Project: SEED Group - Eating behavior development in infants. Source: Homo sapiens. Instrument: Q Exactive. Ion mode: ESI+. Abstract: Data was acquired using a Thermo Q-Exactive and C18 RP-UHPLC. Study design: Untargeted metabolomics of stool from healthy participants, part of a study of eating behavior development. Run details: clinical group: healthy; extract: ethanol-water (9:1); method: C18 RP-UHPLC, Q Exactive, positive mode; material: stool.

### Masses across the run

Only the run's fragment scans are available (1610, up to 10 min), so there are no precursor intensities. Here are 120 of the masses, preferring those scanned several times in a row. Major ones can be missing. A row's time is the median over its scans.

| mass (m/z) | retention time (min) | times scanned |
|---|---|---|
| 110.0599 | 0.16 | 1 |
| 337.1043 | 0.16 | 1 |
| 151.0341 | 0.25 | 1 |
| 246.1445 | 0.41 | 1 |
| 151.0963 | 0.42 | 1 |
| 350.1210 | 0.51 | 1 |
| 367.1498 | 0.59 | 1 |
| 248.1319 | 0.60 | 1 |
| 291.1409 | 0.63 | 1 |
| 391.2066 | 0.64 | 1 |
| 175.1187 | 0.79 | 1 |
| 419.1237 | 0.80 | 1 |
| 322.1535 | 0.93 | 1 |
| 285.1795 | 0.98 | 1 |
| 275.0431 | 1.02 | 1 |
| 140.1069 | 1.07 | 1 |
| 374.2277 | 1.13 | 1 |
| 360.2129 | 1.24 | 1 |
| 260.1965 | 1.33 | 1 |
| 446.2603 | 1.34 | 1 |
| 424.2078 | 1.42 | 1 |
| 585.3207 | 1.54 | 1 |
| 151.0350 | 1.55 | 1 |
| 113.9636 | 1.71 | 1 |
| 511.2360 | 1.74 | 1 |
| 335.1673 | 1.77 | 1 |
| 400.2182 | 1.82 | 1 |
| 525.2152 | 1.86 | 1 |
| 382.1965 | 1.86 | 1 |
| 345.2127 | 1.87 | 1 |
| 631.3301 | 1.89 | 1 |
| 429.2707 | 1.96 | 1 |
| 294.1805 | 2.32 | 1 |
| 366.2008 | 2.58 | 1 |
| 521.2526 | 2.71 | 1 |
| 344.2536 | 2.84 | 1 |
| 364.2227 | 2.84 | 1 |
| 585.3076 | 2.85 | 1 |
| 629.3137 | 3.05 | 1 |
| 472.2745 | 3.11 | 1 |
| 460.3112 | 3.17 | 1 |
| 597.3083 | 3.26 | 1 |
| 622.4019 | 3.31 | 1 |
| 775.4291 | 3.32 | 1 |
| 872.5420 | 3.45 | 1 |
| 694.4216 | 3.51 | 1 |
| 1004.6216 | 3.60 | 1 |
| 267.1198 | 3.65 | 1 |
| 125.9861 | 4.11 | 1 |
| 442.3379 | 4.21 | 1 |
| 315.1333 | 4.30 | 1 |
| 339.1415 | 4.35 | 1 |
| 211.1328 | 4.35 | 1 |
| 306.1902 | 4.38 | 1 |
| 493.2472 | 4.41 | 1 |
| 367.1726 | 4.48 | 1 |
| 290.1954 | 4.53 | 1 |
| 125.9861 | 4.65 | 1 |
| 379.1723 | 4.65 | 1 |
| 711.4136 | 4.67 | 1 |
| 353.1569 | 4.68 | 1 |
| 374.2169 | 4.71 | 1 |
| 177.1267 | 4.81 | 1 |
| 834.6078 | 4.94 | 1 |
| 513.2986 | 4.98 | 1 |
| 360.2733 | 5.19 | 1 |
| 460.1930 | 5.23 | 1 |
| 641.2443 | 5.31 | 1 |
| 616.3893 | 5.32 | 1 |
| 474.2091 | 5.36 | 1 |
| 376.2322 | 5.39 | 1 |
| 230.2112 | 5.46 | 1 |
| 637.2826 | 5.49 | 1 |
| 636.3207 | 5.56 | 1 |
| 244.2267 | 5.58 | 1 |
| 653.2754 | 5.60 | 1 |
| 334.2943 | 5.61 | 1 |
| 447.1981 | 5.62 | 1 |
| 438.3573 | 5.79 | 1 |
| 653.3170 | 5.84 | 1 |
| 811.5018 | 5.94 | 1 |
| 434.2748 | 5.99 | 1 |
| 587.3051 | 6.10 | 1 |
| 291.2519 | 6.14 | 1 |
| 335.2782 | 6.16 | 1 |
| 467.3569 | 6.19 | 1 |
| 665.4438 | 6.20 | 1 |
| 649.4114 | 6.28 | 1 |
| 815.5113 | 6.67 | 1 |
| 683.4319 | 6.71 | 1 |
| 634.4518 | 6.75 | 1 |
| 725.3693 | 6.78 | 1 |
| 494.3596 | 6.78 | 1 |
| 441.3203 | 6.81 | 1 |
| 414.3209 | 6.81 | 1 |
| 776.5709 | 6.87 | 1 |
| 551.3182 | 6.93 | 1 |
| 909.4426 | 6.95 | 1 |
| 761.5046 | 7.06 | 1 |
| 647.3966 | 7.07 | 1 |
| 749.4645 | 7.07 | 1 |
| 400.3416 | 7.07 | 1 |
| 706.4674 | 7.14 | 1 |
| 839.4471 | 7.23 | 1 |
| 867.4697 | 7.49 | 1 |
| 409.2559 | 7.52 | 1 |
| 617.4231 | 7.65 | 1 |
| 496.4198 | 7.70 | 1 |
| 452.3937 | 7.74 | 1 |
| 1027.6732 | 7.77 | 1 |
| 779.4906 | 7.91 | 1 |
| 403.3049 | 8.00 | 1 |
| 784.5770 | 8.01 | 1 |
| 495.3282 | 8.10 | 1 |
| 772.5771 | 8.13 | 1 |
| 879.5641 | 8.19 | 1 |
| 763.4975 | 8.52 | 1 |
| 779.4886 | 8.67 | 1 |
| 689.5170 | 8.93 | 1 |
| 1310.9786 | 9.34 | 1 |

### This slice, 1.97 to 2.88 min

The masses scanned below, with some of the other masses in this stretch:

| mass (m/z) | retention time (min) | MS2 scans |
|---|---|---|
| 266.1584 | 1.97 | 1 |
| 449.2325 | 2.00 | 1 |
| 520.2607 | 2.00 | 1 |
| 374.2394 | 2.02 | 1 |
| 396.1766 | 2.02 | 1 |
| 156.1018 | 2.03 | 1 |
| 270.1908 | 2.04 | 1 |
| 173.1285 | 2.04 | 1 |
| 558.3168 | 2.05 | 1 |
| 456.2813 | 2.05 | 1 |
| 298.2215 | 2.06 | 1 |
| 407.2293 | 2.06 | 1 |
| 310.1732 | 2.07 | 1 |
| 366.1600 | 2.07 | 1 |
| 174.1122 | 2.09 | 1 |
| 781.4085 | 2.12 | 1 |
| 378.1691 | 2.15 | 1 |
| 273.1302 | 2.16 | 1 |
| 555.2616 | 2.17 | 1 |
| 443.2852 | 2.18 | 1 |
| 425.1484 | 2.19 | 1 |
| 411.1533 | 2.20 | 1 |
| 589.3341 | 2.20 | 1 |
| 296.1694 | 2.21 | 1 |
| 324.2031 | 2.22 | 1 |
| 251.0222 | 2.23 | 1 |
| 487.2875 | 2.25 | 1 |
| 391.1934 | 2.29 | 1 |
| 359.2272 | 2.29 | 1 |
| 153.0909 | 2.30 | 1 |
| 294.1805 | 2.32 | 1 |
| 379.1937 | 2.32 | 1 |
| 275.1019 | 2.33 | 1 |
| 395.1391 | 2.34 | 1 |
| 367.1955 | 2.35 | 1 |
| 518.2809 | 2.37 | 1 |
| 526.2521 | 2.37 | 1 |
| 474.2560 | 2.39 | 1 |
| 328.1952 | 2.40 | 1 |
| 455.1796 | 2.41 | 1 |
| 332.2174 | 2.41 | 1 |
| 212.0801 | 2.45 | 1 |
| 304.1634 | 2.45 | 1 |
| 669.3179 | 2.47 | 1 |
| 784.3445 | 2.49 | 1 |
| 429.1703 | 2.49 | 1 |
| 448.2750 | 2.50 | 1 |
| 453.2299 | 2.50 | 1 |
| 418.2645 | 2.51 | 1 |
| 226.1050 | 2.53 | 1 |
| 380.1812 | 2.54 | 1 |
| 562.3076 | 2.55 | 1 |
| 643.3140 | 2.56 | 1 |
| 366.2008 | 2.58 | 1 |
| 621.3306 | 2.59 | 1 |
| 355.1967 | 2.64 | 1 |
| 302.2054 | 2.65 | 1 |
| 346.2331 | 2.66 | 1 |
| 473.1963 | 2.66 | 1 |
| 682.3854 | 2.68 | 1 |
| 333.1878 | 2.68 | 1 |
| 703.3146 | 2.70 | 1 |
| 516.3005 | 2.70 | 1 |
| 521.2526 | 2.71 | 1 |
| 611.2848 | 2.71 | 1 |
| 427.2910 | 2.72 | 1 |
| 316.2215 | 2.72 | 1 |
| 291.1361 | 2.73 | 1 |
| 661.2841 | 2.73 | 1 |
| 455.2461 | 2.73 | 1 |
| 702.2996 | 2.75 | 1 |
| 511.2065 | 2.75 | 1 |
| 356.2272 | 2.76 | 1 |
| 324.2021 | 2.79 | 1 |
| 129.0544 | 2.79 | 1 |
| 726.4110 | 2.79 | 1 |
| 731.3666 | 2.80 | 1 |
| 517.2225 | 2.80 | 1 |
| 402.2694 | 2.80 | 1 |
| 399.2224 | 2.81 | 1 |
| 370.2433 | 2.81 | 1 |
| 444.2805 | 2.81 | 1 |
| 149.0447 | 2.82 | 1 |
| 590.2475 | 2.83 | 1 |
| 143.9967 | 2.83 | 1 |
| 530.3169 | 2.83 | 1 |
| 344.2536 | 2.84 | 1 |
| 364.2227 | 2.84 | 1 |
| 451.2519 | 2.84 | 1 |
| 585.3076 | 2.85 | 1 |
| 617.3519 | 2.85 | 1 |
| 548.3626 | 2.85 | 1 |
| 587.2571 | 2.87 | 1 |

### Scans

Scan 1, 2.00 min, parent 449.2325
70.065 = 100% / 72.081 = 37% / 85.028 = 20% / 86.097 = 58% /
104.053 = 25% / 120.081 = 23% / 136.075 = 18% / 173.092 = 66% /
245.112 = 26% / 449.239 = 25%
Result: Small ions: 173.092 C7H13N2O3+, 120.081 C8H10N+, 86.097 C5H12N+, 72.081 C4H10N+, 70.065 C4H8N+.

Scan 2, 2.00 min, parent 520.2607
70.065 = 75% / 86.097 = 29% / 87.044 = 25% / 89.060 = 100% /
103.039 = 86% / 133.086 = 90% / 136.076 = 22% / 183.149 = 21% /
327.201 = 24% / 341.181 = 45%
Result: Small ions: 103.039 C4H7O3+, 89.060 C4H9O2+, 87.044 C4H7O2+, 86.097 C5H12N+, 70.065 C4H8N+.

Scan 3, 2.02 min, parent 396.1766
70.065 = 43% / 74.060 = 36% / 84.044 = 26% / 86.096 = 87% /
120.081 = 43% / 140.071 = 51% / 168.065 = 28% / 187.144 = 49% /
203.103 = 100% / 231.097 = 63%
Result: Tentatively Thr-Glu-Phe, CC(O)C(N)C(=O)NC(CCC(=O)O)C(=O)NC(Cc1ccccc1)C(=O)O or a related isomer (C18H25N3O7, [M+H]+).

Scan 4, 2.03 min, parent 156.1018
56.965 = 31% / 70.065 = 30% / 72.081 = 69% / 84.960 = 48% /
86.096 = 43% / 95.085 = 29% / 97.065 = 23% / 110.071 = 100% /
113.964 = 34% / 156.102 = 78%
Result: Assigned ions: 97.065 C6H9O+, 95.085 C7H11+, 86.096 C5H12N+, 72.081 C4H10N+, 70.065 C4H8N+. The ion is C8H14NO2+.

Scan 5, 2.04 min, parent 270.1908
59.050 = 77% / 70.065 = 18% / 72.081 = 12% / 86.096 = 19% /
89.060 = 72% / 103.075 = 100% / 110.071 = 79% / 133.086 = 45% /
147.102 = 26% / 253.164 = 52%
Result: Mass differences fit NH3 to 253.164. Fragment formulas: 103.075 C5H11O2+, 59.050 C3H7O+. [M+NH4]+ of C11H24O6, probably 2,5,8,11,14-Pentaoxahexadecan-16-ol, COCCOCCOCCOCCOCCO. Class: Organooxygen compounds.
Candidates for C11H24O6 [M+NH4]+, with the chance of each:
- 2,5,8,11,14-Pentaoxahexadecan-16-ol, COCCOCCOCCOCCOCCO, p=0.87
- something else, p=0.13

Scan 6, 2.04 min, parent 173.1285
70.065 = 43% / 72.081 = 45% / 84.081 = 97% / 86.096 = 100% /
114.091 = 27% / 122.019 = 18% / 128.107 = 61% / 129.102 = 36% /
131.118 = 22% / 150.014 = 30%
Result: Mass differences fit C2H2O to 131.118, CH3NO to 128.107. Likely formula C8H16N2O2 ([M+H]+, ion C8H17N2O2+). Class: Carboxylic acids and derivatives.

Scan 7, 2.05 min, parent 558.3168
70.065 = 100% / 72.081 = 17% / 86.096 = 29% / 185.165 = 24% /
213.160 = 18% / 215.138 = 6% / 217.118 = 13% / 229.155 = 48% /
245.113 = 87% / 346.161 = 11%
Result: Small ions: 86.096 C5H12N+, 72.081 C4H10N+, 70.065 C4H8N+. Tentative formulas, best first: C30H44N3O7+ 0.46.

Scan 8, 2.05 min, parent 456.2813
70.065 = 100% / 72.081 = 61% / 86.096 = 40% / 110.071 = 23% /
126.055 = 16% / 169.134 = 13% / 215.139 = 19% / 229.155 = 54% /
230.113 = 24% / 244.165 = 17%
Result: Tentative composition C21H38N5O6+.

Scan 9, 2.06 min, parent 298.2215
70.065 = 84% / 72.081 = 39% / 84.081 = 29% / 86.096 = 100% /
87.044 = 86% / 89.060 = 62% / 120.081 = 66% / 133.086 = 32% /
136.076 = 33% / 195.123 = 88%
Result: Small ions: 89.060 C4H9O2+, 87.044 C4H7O2+, 86.096 C5H12N+, 72.081 C4H10N+, 70.065 C4H8N+.

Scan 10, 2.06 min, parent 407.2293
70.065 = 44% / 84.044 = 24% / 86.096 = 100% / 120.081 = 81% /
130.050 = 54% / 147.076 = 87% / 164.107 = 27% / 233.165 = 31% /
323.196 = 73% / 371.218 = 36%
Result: Tentatively Phe-Leu-Gln, CC(C)CC(NC(=O)C(N)Cc1ccccc1)C(=O)NC(CCC(N)=O)C(=O)O or a related isomer (C20H30N4O5, [M+H]+). Class: Polypeptides.
Candidates for C20H30N4O5 [M+H]+, with the chance of each:
- Phe-Leu-Gln, CC(C)CC(NC(=O)C(N)Cc1ccccc1)C(=O)NC(CCC(N)=O)C(=O)O, p=0.11
- something else, p=0.89

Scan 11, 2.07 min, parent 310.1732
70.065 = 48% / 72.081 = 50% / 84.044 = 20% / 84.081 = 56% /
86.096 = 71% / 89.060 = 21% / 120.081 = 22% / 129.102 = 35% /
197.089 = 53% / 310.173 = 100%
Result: Likely formula C13H25N3O4 ([M+Na]+, ion C13H25N3NaO4+).

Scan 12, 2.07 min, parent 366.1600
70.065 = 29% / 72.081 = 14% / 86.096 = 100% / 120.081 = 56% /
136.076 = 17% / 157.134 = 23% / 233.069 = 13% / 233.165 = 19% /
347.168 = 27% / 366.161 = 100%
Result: Small ions: 157.134 C8H17N2O+, 136.076 C8H10NO+, 120.081 C8H10N+, 86.096 C5H12N+, 70.065 C4H8N+.

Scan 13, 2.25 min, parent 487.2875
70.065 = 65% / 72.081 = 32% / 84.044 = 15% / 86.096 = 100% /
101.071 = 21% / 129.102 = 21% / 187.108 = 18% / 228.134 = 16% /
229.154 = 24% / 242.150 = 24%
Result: Small ions: 129.102 C6H13N2O+, 101.071 C4H9N2O+, 86.096 C5H12N+, 72.081 C4H10N+, 70.065 C4H8N+. Tentative formulas, best first: C21H39N6O7+ 0.14.

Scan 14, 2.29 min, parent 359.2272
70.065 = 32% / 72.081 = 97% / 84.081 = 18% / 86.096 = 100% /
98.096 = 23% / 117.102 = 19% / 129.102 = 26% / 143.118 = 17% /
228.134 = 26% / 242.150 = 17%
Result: Likely formula C16H30N4O5 ([M+H]+, ion C16H31N4O5+).

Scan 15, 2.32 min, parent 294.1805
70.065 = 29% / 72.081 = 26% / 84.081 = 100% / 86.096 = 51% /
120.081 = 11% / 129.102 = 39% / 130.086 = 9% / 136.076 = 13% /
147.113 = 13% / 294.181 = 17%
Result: Fragments: 129.102 C6H13N2O+, 86.096 C5H12N+, 84.081 C5H10N+, 70.065 C4H8N+. Tentative composition C15H24N3O3+.

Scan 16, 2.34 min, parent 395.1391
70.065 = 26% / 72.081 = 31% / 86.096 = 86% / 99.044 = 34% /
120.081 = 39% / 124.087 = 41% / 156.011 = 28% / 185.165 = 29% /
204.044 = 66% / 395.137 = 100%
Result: Likely formula C17H22N4O5S ([M+H]+, ion C17H23N4O5S+). This scan alone may not settle the call.
Candidates for C17H22N4O5S [M+H]+, with the chance of each:
- Cc1cc(C)nc(NS(=O)(=O)c2ccc(NC3CC(O)C(CO)O3)cc2)n1 (in silico), p=0.12
- something else, p=0.88

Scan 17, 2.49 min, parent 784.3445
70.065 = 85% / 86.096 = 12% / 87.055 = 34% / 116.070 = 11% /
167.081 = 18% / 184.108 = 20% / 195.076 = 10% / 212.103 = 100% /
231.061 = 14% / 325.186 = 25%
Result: Small ions: 167.081 C8H11N2O2+, 116.070 C5H10NO2+, 87.055 C3H7N2O+, 86.096 C5H12N+, 70.065 C4H8N+.

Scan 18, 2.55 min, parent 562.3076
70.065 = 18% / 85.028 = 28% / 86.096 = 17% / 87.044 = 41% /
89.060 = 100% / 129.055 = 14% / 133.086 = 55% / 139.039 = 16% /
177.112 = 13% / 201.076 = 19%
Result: Small ions: 89.060 C4H9O2+, 87.044 C4H7O2+, 86.096 C5H12N+, 85.028 C4H5O2+, 70.065 C4H8N+.

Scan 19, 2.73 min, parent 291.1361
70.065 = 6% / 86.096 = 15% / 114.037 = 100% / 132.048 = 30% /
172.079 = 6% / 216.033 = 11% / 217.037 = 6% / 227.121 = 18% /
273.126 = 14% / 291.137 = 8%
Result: Mass differences fit H2O to 273.126, CH2O2 + H2O to 227.121. Small ions: 86.096 C5H12N+, 70.065 C4H8N+. Tentative formulas, best first: C12H23N2O4S+ 0.64. If right, neutral C12H22N2O4S, [M+H]+.

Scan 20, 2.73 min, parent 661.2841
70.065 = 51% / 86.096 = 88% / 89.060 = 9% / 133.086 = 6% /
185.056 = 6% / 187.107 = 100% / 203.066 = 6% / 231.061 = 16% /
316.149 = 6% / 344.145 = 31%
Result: Tentative composition C27H45N6O11S+.
Candidates for C27H44N6O11S [M+H]+, with the chance of each:
- CCC(C)C(NC(=O)C(CC(=O)O)NC(=O)C(N)CC(=O)O)C(=O)NC(C(=O)N1CCCC1C(=O)NC(CS)C(=O)O)C(C)C, p=0.31
- something else, p=0.69

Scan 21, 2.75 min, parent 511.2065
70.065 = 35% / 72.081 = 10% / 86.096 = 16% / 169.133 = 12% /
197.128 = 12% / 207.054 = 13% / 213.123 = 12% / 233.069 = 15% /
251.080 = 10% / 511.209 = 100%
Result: Small ions: 169.133 C9H17N2O+, 86.096 C5H12N+, 72.081 C4H10N+, 70.065 C4H8N+.

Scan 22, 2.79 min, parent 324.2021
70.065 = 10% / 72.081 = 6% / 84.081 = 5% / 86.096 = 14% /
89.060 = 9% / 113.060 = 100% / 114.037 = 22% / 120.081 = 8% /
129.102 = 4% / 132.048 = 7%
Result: Small ions: 120.081 C8H10N+, 113.060 C6H9O2+, 89.060 C4H9O2+, 86.096 C5H12N+, 70.065 C4H8N+. Tentative formulas, best first: C14H30NO7+ 0.13.

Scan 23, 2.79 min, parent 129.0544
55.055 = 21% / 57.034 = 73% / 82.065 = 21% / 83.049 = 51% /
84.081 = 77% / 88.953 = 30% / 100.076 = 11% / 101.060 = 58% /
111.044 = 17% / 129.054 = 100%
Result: Mass differences fit H2O to 111.044, CO to 101.060, CH2O2 to 83.049, C2H2O3 to 55.055. Small ions: 111.044 C6H7O2+, 101.060 C5H9O2+, 83.049 C5H7O+, 57.034 C3H5O+, 55.055 C4H7+.

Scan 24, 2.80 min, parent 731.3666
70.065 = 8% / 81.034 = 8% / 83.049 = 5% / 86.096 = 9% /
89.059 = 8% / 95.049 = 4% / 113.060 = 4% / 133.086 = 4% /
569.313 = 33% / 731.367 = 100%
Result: Mass differences fit C6H10O5 to 569.313. Small ions: 89.059 C4H9O2+, 86.096 C5H12N+, 83.049 C5H7O+, 81.034 C5H5O+, 70.065 C4H8N+.

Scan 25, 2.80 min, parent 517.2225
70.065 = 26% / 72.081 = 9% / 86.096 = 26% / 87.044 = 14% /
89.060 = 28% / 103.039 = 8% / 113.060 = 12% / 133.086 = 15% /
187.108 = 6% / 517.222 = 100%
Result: Small ions: 113.060 C6H9O2+, 89.060 C4H9O2+, 87.044 C4H7O2+, 86.096 C5H12N+, 70.065 C4H8N+. Tentative formulas, best first: C19H37N2O14+ 0.28.

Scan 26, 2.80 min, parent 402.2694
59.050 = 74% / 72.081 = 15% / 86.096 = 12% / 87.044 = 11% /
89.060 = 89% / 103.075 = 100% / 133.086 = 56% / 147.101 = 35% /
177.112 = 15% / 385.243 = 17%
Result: Mass differences fit NH3 to 385.243. Fragments: 103.075 C5H11O2+, 89.060 C4H9O2+, 59.050 C3H7O+. Tentatively COCCOCCOCCOCCOCCOCCOCCOCCO (C17H36O9, [M+NH4]+). Class: Organooxygen compounds.
Candidates for C17H36O9 [M+NH4]+, with the chance of each:
- COCCOCCOCCOCCOCCOCCOCCOCCO, p=0.70
- something else, p=0.30

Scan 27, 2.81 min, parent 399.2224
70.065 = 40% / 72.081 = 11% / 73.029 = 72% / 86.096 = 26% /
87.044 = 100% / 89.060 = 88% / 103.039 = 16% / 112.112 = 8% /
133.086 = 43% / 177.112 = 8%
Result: Small ions: 89.060 C4H9O2+, 87.044 C4H7O2+, 86.096 C5H12N+, 73.029 C3H5O2+, 70.065 C4H8N+. Tentative formulas, best first: C18H31N4O6+ 0.12.

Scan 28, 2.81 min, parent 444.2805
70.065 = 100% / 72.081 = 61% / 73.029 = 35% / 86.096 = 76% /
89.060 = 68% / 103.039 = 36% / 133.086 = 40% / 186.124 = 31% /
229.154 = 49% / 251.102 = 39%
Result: Tentative composition C19H42NO10+. This scan alone may not settle the call.

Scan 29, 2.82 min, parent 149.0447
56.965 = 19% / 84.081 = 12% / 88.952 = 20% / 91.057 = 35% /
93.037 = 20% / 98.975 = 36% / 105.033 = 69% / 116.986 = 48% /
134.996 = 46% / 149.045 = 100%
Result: Unassigned.

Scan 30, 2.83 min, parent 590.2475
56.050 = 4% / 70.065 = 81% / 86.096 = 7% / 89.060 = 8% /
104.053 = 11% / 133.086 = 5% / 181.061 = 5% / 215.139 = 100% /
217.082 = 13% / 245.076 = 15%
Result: Small ions: 89.060 C4H9O2+, 86.096 C5H12N+, 70.065 C4H8N+.

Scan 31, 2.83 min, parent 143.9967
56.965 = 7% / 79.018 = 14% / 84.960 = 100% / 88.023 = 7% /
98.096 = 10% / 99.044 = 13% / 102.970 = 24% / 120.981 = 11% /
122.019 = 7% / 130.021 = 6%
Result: Reads as inorganic or metal-containing ion. This scan alone may not settle the call.

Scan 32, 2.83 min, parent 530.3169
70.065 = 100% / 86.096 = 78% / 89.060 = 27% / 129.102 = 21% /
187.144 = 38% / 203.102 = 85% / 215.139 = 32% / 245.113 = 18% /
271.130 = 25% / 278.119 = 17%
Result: Small ions: 129.102 C6H13N2O+, 89.060 C4H9O2+, 86.096 C5H12N+, 70.065 C4H8N+.

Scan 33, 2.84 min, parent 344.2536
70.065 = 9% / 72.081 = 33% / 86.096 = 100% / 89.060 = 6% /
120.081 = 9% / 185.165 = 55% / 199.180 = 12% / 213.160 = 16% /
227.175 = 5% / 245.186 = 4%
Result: Fragment formulas: 213.160 C11H21N2O2+, 199.180 C11H23N2O+, 185.165 C10H21N2O+, 120.081 C8H10N+, 86.096 C5H12N+, 72.081 C4H10N+. Likely formula C17H33N3O4 ([M+H]+, ion C17H34N3O4+). Class: Polypeptides.
Candidates for C17H33N3O4 [M+H]+, with the chance of each:
- Val-Ile-Ile, CCC(C)C(NC(=O)C(NC(=O)C(N)C(C)C)C(C)CC)C(=O)O, p=0.06
- Val-Ile-Leu, CCC(C)C(NC(=O)C(N)C(C)C)C(=O)NC(CC(C)C)C(=O)O, p=0.04
- Val-Leu-Ile, CCC(C)C(NC(=O)C(CC(C)C)NC(=O)C(N)C(C)C)C(=O)O, p=0.03
- something else, p=0.87

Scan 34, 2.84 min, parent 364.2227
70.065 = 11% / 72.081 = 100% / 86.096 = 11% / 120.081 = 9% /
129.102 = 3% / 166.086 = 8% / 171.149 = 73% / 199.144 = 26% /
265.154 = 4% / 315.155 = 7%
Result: [M+H]+ of C19H29N3O4; probably Val-Val-Phe, CC(C)C(N)C(=O)NC(C(=O)NC(Cc1ccccc1)C(=O)O)C(C)C or a near isomer. Class: Polypeptides.

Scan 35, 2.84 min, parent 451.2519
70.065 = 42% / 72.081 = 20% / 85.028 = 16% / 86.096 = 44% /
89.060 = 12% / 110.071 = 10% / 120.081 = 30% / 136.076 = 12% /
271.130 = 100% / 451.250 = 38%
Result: Small ions: 120.081 C8H10N+, 86.096 C5H12N+, 85.028 C4H5O2+, 72.081 C4H10N+, 70.065 C4H8N+.

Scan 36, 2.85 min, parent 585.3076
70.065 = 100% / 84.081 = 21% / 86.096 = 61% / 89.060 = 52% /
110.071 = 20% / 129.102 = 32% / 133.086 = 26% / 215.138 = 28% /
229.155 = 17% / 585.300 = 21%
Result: Small ions: 129.102 C6H13N2O+, 89.060 C4H9O2+, 86.096 C5H12N+, 84.081 C5H10N+, 70.065 C4H8N+.

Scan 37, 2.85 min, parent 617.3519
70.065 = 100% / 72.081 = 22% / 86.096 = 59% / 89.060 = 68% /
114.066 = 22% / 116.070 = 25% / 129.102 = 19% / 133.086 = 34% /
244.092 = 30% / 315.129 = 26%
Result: Tentative composition C32H49N4O8+. Another ion of the same compound would help confirm this.

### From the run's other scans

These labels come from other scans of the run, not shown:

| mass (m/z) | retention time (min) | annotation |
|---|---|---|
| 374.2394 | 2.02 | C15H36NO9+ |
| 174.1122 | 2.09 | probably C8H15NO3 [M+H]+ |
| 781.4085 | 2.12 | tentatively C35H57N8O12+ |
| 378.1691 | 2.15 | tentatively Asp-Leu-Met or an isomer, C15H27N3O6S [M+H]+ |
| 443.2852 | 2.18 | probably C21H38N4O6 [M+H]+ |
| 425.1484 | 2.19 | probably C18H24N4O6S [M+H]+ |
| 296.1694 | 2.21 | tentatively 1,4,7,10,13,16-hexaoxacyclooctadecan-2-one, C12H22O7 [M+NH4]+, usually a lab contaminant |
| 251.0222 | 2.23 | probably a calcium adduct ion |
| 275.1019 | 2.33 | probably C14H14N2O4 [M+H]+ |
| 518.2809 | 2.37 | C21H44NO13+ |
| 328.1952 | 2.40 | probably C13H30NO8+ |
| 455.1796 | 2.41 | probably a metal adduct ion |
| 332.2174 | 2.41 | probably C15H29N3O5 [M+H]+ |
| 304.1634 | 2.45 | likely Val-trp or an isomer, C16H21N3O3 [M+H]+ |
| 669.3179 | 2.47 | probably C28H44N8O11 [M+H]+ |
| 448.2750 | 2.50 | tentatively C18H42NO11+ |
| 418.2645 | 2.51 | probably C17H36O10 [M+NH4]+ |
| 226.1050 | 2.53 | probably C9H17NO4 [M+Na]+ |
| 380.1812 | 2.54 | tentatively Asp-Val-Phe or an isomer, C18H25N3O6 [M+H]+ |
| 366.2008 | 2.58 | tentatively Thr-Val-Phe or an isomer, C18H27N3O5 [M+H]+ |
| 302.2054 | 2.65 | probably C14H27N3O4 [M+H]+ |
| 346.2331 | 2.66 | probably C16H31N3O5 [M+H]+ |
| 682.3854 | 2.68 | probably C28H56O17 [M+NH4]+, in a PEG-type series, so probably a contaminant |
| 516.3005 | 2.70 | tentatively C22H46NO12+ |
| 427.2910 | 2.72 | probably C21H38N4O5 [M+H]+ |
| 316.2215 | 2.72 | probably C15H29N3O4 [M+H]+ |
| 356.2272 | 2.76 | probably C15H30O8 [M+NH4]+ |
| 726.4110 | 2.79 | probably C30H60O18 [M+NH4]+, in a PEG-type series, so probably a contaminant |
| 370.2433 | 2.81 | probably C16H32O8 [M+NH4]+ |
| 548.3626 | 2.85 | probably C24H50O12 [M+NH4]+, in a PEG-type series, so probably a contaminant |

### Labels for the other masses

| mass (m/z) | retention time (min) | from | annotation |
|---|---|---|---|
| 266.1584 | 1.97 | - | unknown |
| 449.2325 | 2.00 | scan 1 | unknown |
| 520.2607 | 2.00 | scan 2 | unknown |
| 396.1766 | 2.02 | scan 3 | tentatively Thr-Glu-Phe or an isomer, C18H25N3O7 [M+H]+ |
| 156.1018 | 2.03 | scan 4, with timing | probably [M+H-H2O]+ of the molecule that gives 174.1122 (C8H15NO3) |
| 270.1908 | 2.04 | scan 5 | likely 2,5,8,11,14-Pentaoxahexadecan-16-ol, C11H24O6 [M+NH4]+, usually a lab contaminant |
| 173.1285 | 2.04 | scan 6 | probably C8H16N2O2 [M+H]+ |
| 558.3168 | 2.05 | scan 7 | unknown |
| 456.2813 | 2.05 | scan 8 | tentatively C21H38N5O6+ |
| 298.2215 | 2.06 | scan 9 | unknown |
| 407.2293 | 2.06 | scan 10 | tentatively Phe-Leu-Gln or an isomer, C20H30N4O5 [M+H]+ |
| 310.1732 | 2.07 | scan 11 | probably C13H25N3O4 [M+Na]+ |
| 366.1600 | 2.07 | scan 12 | unknown |
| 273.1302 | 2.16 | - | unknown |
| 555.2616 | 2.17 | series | probably a PEG-type polymer or detergent, in a series with steps of C2H4O |
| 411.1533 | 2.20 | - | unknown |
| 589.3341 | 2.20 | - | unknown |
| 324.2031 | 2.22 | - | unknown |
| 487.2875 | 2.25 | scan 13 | unknown |
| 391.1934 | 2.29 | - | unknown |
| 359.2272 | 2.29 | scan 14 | probably C16H30N4O5 [M+H]+ |
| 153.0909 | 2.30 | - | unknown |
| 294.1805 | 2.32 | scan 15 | tentatively C15H24N3O3+ |
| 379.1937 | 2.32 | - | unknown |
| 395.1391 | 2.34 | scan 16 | probably C17H22N4O5S [M+H]+ |
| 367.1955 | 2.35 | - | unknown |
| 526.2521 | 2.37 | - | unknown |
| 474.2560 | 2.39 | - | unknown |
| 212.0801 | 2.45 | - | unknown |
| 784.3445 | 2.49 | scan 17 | unknown |
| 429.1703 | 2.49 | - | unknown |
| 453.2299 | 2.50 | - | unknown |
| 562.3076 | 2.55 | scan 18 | unknown |
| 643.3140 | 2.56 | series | probably a PEG-type polymer or detergent, in a series with steps of C2H4O |
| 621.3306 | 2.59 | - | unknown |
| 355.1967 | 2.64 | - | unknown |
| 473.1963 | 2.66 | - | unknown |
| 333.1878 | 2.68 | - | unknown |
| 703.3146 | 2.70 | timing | probably [M+K]+ of the molecule that gives 682.3854 (C28H56O17), in a PEG-type series, so probably a contaminant |
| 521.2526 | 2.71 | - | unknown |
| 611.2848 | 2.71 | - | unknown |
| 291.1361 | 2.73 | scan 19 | unknown |
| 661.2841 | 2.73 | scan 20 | tentatively C27H45N6O11S+ |
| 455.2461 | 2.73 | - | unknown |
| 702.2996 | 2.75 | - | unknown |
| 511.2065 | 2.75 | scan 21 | unknown |
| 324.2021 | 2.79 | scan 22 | unknown |
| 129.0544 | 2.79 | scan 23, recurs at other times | unknown (perhaps background, or a peak's tail) |
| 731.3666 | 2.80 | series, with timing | probably [M+Na]+ of the molecule that gives 726.4110 (C30H60O18), in a PEG-type series, so probably a contaminant |
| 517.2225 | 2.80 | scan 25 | unknown |
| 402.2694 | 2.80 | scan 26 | tentatively COCCOCCOCCOCCOCCOCCOCCOCCO, C17H36O9 [M+NH4]+, usually a lab contaminant |
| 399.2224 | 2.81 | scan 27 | unknown |
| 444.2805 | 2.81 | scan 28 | tentatively C19H42NO10+ |
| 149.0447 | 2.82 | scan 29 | unknown |
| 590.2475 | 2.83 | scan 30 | unknown |
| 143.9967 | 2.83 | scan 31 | probably an inorganic or metal-containing ion |
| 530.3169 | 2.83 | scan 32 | unknown |
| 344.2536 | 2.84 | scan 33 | probably C17H33N3O4 [M+H]+ |
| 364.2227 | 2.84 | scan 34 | likely Val-Val-Phe or an isomer, C19H29N3O4 [M+H]+ |
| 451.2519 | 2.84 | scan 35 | unknown |
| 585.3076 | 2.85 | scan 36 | unknown |
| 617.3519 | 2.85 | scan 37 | tentatively C32H49N4O8+ |
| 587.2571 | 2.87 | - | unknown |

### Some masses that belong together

- At 2.09 min, 2 masses probably come from one molecule, C8H15NO3: 174.1122 [M+H]+ and 156.1018 [M+H-H2O]+.
- At 2.68 min, 2 masses probably come from one molecule, C28H56O17, in a PEG-type series, so probably a contaminant: 682.3854 [M+NH4]+ and 703.3146 [M+K]+.
- At 2.79 min, 2 masses probably come from one molecule, C30H60O18, in a PEG-type series, so probably a contaminant: 726.4110 [M+NH4]+ and 731.3666 [M+Na]+.